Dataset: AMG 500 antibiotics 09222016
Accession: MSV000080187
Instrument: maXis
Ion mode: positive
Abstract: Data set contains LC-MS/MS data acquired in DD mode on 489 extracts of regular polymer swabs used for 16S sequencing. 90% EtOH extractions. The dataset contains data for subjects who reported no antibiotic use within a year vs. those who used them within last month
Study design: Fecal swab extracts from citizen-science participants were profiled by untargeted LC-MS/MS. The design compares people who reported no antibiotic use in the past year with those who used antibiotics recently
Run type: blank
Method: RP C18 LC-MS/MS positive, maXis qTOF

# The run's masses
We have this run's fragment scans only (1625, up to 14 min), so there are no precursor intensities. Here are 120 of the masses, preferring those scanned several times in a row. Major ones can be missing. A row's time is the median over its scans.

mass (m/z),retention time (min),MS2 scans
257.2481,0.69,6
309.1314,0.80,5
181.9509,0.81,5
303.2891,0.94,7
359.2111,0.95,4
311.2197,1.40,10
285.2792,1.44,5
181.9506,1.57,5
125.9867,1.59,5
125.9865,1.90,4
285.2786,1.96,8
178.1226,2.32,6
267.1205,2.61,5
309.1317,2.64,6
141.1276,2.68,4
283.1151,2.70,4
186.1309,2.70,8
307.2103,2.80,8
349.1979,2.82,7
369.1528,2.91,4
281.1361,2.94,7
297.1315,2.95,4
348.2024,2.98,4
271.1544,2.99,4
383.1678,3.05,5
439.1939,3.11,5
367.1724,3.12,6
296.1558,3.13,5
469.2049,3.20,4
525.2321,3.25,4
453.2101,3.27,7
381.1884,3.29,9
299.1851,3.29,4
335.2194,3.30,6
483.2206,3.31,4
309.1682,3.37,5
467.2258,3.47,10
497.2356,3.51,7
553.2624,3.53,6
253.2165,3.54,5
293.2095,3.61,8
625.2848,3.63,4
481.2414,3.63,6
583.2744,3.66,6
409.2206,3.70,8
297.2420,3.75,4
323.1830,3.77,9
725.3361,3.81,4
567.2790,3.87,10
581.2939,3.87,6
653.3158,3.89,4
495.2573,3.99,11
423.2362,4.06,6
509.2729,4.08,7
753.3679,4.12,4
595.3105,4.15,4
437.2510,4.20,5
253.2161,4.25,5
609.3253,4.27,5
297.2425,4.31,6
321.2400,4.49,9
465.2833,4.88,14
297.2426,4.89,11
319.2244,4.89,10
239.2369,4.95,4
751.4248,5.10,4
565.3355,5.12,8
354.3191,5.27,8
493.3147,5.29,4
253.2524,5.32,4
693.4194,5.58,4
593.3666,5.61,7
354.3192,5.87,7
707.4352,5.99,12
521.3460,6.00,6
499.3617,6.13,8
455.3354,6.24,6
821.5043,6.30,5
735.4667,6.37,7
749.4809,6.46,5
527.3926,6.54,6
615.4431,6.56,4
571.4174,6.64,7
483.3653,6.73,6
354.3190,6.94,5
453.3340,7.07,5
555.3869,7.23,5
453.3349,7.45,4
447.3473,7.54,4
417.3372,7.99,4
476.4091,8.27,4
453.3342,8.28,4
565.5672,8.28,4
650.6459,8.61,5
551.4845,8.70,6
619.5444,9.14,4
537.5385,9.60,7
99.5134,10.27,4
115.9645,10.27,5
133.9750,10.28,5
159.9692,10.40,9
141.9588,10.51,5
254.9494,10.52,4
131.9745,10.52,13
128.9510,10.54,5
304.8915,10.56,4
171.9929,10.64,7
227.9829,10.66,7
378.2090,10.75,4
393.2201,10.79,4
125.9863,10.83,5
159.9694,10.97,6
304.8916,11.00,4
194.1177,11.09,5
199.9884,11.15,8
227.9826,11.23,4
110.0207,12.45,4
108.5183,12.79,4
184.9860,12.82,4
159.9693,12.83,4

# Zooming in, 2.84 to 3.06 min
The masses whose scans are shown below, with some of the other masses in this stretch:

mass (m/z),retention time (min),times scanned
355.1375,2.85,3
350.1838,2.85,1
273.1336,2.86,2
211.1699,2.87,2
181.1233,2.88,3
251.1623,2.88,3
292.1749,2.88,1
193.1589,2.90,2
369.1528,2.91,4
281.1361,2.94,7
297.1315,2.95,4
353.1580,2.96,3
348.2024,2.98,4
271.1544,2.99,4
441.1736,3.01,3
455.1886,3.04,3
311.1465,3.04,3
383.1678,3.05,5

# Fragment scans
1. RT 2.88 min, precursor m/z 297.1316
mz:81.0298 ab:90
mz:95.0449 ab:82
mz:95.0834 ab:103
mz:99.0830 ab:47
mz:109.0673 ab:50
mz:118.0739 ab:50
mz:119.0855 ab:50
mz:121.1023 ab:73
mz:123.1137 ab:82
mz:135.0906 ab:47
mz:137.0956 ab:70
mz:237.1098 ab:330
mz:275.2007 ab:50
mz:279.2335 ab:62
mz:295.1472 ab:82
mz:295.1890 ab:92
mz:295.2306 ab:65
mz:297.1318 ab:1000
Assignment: Tentative composition C13H22NaO6+.

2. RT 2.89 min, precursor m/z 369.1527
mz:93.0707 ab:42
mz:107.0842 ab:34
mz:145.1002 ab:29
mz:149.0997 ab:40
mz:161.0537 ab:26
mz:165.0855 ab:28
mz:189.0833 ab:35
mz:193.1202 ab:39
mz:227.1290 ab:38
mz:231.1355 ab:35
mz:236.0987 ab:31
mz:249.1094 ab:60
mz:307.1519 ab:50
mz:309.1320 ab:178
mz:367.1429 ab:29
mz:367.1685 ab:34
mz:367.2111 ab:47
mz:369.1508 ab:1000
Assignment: Tentative composition C16H26NaO8+.

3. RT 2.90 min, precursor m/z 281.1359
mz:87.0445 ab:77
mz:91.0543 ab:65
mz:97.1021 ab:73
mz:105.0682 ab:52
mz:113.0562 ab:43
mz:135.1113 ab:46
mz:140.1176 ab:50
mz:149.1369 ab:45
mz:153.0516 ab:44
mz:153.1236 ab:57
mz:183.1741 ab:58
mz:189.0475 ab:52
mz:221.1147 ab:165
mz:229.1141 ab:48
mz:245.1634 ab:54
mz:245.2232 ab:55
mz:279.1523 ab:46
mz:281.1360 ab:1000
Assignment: Tentative composition C13H22NaO5+.

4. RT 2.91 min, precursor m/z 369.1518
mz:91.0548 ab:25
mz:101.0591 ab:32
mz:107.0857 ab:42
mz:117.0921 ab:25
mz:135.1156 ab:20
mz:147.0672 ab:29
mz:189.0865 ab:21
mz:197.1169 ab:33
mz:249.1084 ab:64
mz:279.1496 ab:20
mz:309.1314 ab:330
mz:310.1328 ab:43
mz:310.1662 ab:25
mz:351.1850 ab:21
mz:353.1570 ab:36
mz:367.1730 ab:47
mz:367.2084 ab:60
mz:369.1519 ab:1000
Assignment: The ion is C16H26NaO8+. Confidence 0.94.
Annotated peaks:
369.1519 precursor
309.1314 C14H22NaO6+ (C2H4O2 lost)
249.1084 C12H18NaO4+
197.1169 C11H17O3+
107.0857 C8H11+
101.0591 C5H9O2+
91.0548 C7H7+

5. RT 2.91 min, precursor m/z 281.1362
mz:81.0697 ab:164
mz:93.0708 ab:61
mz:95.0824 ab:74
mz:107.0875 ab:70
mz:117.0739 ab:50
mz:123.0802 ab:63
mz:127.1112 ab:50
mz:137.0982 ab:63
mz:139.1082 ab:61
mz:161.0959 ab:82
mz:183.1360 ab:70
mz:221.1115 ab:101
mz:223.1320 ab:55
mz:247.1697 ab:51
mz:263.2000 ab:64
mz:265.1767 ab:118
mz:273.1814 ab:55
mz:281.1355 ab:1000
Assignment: Tentative composition C13H22NaO5+.

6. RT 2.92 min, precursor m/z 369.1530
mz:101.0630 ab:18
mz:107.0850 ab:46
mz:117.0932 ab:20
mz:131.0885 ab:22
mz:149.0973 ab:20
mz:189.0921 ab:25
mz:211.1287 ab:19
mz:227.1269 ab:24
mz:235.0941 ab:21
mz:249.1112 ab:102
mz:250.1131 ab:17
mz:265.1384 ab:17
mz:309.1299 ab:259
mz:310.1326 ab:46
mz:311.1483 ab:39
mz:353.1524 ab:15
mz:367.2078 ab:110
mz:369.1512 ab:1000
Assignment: Tentative composition C16H26NaO8+. Confidence 0.54.
Annotated peaks:
369.1512 precursor
309.1299 C14H22NaO6+ (C2H4O2 lost)
249.1112 C14H17O4+
235.0941 C11H16NaO4+
227.1269 C12H19O4+
189.0921 C12H13O2+
107.0850 C8H11+

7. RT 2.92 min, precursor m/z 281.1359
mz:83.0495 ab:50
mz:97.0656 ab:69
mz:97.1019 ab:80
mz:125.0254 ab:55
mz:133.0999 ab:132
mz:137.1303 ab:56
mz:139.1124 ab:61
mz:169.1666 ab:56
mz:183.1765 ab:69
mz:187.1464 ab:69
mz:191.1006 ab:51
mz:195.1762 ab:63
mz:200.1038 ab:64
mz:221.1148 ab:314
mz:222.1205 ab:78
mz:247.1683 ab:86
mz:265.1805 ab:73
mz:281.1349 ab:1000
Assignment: Tentative composition C13H22NaO5+.

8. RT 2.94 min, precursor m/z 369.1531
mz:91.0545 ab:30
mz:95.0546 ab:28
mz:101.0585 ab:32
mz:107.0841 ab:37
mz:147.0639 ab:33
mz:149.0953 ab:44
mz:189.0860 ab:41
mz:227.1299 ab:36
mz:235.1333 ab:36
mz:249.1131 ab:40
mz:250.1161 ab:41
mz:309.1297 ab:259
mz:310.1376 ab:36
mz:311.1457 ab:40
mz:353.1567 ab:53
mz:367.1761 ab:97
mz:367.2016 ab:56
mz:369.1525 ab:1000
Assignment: Tentative composition C16H26NaO8+. A better scan would help confirm this. Confidence 0.75.
Annotated peaks:
369.1525 precursor
311.1457 C14H24NaO6+ (C2H2O2 lost)
309.1297 C14H22NaO6+ (C2H4O2 lost)
249.1131 C14H17O4+
235.1333 C14H19O3+
149.0953 C10H13O+
91.0545 C7H7+

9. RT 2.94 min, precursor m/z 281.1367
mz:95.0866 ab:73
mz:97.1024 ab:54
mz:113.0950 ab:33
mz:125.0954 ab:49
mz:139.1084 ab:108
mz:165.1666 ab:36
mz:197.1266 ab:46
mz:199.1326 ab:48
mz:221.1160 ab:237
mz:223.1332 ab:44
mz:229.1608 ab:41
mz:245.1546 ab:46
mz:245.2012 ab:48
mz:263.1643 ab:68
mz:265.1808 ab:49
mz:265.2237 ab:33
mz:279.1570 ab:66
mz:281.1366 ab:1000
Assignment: Tentative composition C13H22NaO5+. A better scan would help confirm this.

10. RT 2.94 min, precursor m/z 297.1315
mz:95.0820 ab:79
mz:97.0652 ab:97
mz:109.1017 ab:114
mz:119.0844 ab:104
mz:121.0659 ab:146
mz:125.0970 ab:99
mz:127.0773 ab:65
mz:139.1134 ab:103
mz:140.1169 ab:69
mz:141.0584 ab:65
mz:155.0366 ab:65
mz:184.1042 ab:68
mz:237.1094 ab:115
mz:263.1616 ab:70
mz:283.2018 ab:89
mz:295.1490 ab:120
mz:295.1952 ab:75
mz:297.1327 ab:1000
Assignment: Tentative composition C13H22NaO6+. A better scan would help confirm this.

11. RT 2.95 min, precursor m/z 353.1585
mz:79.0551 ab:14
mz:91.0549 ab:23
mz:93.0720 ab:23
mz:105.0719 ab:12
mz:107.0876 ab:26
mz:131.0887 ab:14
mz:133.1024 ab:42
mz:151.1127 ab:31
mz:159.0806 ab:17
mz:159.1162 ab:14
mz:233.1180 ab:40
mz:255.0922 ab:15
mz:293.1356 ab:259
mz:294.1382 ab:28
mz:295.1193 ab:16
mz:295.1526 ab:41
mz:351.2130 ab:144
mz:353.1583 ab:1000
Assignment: Tentative composition C16H26NaO7+. A better scan would help confirm this. Confidence 0.88.
Annotated peaks:
353.1583 precursor
293.1356 C14H22NaO5+ (C2H4O2 lost)
233.1180 C14H17O3+
159.1162 C12H15+
159.0806 C11H11O+
91.0549 C7H7+
79.0551 C6H7+

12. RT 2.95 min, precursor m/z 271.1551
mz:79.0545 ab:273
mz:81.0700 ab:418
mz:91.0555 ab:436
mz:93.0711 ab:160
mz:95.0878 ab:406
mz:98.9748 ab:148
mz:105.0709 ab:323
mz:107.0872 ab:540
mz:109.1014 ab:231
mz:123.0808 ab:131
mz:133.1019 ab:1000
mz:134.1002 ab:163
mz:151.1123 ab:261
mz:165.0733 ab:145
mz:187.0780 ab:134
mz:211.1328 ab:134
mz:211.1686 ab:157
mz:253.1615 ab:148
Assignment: Tentative composition C14H23O5+. A better scan would help confirm this.

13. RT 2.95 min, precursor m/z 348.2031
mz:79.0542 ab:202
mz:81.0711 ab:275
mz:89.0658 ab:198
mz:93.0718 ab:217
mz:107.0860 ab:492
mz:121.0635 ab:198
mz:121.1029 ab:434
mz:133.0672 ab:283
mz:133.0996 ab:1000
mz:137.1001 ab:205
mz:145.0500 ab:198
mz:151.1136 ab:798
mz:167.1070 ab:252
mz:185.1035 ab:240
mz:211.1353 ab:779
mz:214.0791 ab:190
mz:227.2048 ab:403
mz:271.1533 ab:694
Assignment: Tentative composition C16H30NO7+. A better scan would help confirm this. Some main peaks are unassigned, so the spectrum may be mixed.

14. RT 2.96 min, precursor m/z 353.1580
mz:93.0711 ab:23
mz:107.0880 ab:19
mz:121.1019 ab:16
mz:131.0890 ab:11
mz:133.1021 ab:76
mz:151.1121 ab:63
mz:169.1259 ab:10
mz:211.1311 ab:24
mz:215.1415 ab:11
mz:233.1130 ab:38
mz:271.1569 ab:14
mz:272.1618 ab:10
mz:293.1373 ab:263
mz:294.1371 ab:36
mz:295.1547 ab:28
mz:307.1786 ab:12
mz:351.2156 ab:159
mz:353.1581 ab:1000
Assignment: Tentative composition C16H26NaO7+. Confidence 0.80.
Annotated peaks:
353.1581 precursor
295.1547 C16H23O5+
211.1311 C10H20NaO3+
151.1121 C10H15O+
133.1021 C10H13+
121.1019 C9H13+

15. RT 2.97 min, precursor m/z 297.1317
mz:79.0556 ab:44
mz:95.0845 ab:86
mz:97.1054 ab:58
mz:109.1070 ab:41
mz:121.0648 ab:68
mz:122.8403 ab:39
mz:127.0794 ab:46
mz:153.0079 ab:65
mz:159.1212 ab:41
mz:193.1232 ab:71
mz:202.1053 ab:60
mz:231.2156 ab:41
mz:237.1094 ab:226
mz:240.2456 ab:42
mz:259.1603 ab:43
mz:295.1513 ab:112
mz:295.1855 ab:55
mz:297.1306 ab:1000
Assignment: The ion is C13H22NaO6+. A better scan would help confirm this.

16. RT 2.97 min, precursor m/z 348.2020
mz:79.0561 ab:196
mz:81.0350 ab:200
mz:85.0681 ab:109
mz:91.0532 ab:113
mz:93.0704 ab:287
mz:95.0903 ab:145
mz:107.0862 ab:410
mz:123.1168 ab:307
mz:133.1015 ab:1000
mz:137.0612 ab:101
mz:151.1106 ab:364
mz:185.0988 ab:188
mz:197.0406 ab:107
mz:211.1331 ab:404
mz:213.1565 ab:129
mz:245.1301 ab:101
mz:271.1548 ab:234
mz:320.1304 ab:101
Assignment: Likely formula C16H26O7 ([M+NH4]+, ion C16H30NO7+). Confidence 0.79.
Possible structures for C16H26O7 [M+NH4]+ (probability):
p-Mentha-1,8-diene-6,7-diol 7-glucoside, C=C(C)C1CC=C(COC2OC(CO)C(O)C(O)C2O)C(O)C1 (0.18)
Picrocrocin, CC1=C(C=O)C(C)(C)CC(OC2OC(CO)C(O)C(O)C2O)C1 (0.07)
other (0.75)
Annotated peaks:
271.1548 C14H23O5+ (C2H7NO2 lost)
211.1331 C12H19O3+
151.1106 C10H15O+
133.1015 C10H13+
123.1168 C9H15+
107.0862 C8H11+
93.0704 C7H9+
91.0532 C7H7+

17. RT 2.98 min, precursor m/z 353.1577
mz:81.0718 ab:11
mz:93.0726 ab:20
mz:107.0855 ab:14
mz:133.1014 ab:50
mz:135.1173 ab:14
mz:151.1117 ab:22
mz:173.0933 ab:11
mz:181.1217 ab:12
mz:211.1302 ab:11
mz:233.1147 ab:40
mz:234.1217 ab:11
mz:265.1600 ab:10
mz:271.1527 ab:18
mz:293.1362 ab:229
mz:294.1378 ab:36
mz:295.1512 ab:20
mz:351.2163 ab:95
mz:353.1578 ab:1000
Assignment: Comes out with scan 16, and together they fit one molecule, C16H26O7, as [M+NH4]+ there and [M+Na]+ here. That would make the ion C16H26NaO7+.
Annotated peaks:
353.1578 precursor
295.1512 C14H24NaO5+ (C2H2O2 lost)
293.1362 C14H22NaO5+ (C2H4O2 lost)
233.1147 C12H18NaO3+
211.1302 C10H20NaO3+
181.1217 C11H17O2+
173.0933 C10H14NaO+
151.1117 C10H15O+
135.1173 C10H15+
133.1014 C10H13+
107.0855 C8H11+

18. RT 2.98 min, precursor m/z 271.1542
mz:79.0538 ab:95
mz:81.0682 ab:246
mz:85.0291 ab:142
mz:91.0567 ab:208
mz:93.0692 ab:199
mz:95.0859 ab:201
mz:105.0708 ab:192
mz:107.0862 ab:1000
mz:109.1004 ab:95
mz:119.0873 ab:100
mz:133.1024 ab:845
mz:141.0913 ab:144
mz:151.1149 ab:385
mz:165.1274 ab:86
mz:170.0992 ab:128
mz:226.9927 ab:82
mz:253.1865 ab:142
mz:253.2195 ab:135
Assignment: Likely formula C14H22O5 ([M+H]+, ion C14H23O5+).

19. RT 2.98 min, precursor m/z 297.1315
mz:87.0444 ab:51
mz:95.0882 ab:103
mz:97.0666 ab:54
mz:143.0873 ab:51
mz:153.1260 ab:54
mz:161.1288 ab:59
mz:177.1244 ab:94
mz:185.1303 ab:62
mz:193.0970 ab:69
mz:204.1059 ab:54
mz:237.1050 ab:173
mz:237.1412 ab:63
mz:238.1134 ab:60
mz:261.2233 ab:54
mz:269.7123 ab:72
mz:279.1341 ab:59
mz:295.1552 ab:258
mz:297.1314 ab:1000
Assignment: The ion is C13H22NaO6+. A better scan would help confirm this.

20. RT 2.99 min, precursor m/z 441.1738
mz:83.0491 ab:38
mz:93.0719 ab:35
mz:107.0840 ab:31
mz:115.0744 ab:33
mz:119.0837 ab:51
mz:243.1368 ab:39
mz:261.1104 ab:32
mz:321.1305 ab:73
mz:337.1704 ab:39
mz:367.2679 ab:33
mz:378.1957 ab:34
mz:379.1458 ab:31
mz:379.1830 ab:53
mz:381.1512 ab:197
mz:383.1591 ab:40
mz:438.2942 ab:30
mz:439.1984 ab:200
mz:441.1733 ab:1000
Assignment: Tentative composition C19H30NaO10+. A better scan would help confirm this.

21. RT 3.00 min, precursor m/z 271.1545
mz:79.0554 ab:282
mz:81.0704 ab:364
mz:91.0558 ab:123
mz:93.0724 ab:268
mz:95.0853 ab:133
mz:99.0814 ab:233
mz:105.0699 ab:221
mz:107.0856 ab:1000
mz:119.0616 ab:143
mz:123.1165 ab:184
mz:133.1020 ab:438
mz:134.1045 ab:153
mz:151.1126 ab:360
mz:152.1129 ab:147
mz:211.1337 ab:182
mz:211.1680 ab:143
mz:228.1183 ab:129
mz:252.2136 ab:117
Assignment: Likely formula C14H22O5 ([M+H]+, ion C14H23O5+). Confidence 0.73.
Possible structures for C14H22O5 [M+H]+ (probability):
CC(=O)OC1CC2CC(OC2(C)C)C1(C)OC(C)=O (0.04)
CC(=O)OCC1(C)OC2CC1CCC2(C)OC(C)=O (0.04)
CC(=O)OCC12OC1(C)CC(OC(C)=O)CC2(C)C (0.04)
other (0.88)
Annotated peaks:
211.1337 C12H19O3+ (C2H4O2 lost)
151.1126 C10H15O+
133.1020 C10H13+
123.1165 C9H15+
107.0856 C8H11+
105.0699 C8H9+
99.0814 C6H11O+
95.0853 C7H11+
81.0704 C6H9+

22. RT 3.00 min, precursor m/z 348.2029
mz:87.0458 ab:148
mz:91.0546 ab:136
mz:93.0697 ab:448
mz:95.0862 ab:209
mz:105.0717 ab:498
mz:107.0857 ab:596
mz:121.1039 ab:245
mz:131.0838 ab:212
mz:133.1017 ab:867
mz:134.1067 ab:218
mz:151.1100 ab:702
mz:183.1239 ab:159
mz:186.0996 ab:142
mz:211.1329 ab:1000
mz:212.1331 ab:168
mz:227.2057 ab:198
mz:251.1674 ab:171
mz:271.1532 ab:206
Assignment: Likely formula C16H26O7 ([M+NH4]+, ion C16H30NO7+).

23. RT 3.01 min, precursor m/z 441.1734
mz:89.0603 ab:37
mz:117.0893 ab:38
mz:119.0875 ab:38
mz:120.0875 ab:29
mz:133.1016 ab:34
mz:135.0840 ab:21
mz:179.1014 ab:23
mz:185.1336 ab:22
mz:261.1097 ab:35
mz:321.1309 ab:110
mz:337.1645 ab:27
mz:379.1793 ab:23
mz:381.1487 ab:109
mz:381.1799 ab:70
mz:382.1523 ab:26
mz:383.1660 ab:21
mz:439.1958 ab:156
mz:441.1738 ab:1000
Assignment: Tentative composition C19H30NaO10+.

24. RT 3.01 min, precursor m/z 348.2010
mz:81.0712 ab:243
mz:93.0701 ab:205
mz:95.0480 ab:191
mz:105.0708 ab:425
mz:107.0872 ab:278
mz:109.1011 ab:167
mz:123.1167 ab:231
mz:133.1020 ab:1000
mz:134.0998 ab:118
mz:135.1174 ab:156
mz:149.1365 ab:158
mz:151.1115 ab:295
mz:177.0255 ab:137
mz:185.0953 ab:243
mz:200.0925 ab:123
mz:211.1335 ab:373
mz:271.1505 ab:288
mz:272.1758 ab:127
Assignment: Tentative composition C16H30NO7+. Confidence 0.85.
Possible structures for C16H26O7 [M+NH4]+ (probability):
Picrocrocin, CC1=C(C=O)C(C)(C)CC(OC2OC(CO)C(O)C(O)C2O)C1 (0.09)
CC1=CCC2C(OC3OC(CO)C(O)C(O)C3O)C1C2(C)CO (0.05)
other (0.86)
Annotated peaks:
211.1335 C12H19O3+
200.0925 C9H14NO4+
185.0953 C13H13O+
151.1115 C10H15O+
135.1174 C10H15+
133.1020 C10H13+
123.1167 C9H15+
109.1011 C8H13+
105.0708 C8H9+
95.0480 C6H7O+
93.0701 C7H9+

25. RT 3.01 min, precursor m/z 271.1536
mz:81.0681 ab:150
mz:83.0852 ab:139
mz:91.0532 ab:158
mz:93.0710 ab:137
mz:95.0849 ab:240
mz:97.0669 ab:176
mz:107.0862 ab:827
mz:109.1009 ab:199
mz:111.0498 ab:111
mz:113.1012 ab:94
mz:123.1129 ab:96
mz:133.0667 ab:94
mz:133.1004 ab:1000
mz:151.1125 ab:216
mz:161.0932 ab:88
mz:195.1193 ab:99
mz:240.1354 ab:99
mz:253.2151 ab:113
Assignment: The ion is C14H23O5+. Confidence 0.91.
Annotated peaks:
151.1125 C10H15O+
133.1004 C10H13+
109.1009 C8H13+
107.0862 C8H11+
95.0849 C7H11+
91.0532 C7H7+
83.0852 C6H11+

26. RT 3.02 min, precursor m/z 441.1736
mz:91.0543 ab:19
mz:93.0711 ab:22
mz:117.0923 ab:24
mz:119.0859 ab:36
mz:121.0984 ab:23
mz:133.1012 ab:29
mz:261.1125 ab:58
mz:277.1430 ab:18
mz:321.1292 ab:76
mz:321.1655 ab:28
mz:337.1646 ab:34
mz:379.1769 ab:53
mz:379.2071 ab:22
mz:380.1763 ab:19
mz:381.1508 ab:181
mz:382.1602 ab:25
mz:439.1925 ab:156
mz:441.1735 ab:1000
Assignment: Tentative composition C19H30NaO10+. Confidence 0.69.
Annotated peaks:
441.1735 precursor
381.1508 C17H26NaO8+ (C2H4O2 lost)
337.1646 C18H25O6+
321.1655 C16H26NaO5+
321.1292 C15H22NaO6+
277.1430 C16H21O4+
133.1012 C10H13+
119.0859 C9H11+
91.0543 C7H7+

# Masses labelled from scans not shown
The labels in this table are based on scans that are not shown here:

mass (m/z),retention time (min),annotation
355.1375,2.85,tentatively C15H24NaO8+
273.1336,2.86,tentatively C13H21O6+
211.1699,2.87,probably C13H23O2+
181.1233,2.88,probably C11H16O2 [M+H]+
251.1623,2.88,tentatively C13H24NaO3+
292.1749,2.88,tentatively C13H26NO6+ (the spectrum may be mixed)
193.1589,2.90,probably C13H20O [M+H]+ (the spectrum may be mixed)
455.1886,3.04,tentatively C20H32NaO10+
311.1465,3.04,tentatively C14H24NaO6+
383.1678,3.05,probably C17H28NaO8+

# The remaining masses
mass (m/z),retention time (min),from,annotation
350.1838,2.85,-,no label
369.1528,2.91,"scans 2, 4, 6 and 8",tentatively C16H26NaO8+
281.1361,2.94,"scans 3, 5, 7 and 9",tentatively C13H22NaO5+
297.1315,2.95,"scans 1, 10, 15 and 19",tentatively C13H22NaO6+
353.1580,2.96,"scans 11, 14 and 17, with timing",probably [M+Na]+ of the molecule that gives 348.2024 (C16H26O7)
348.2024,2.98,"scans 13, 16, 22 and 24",probably C16H26O7 [M+NH4]+
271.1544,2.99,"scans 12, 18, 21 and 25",probably C14H22O5 [M+H]+
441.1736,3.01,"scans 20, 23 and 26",tentatively C19H30NaO10+

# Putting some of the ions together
- At 2.98 min, 2 masses probably come from one molecule, C16H26O7: 348.2024 [M+NH4]+ and 353.1580 [M+Na]+.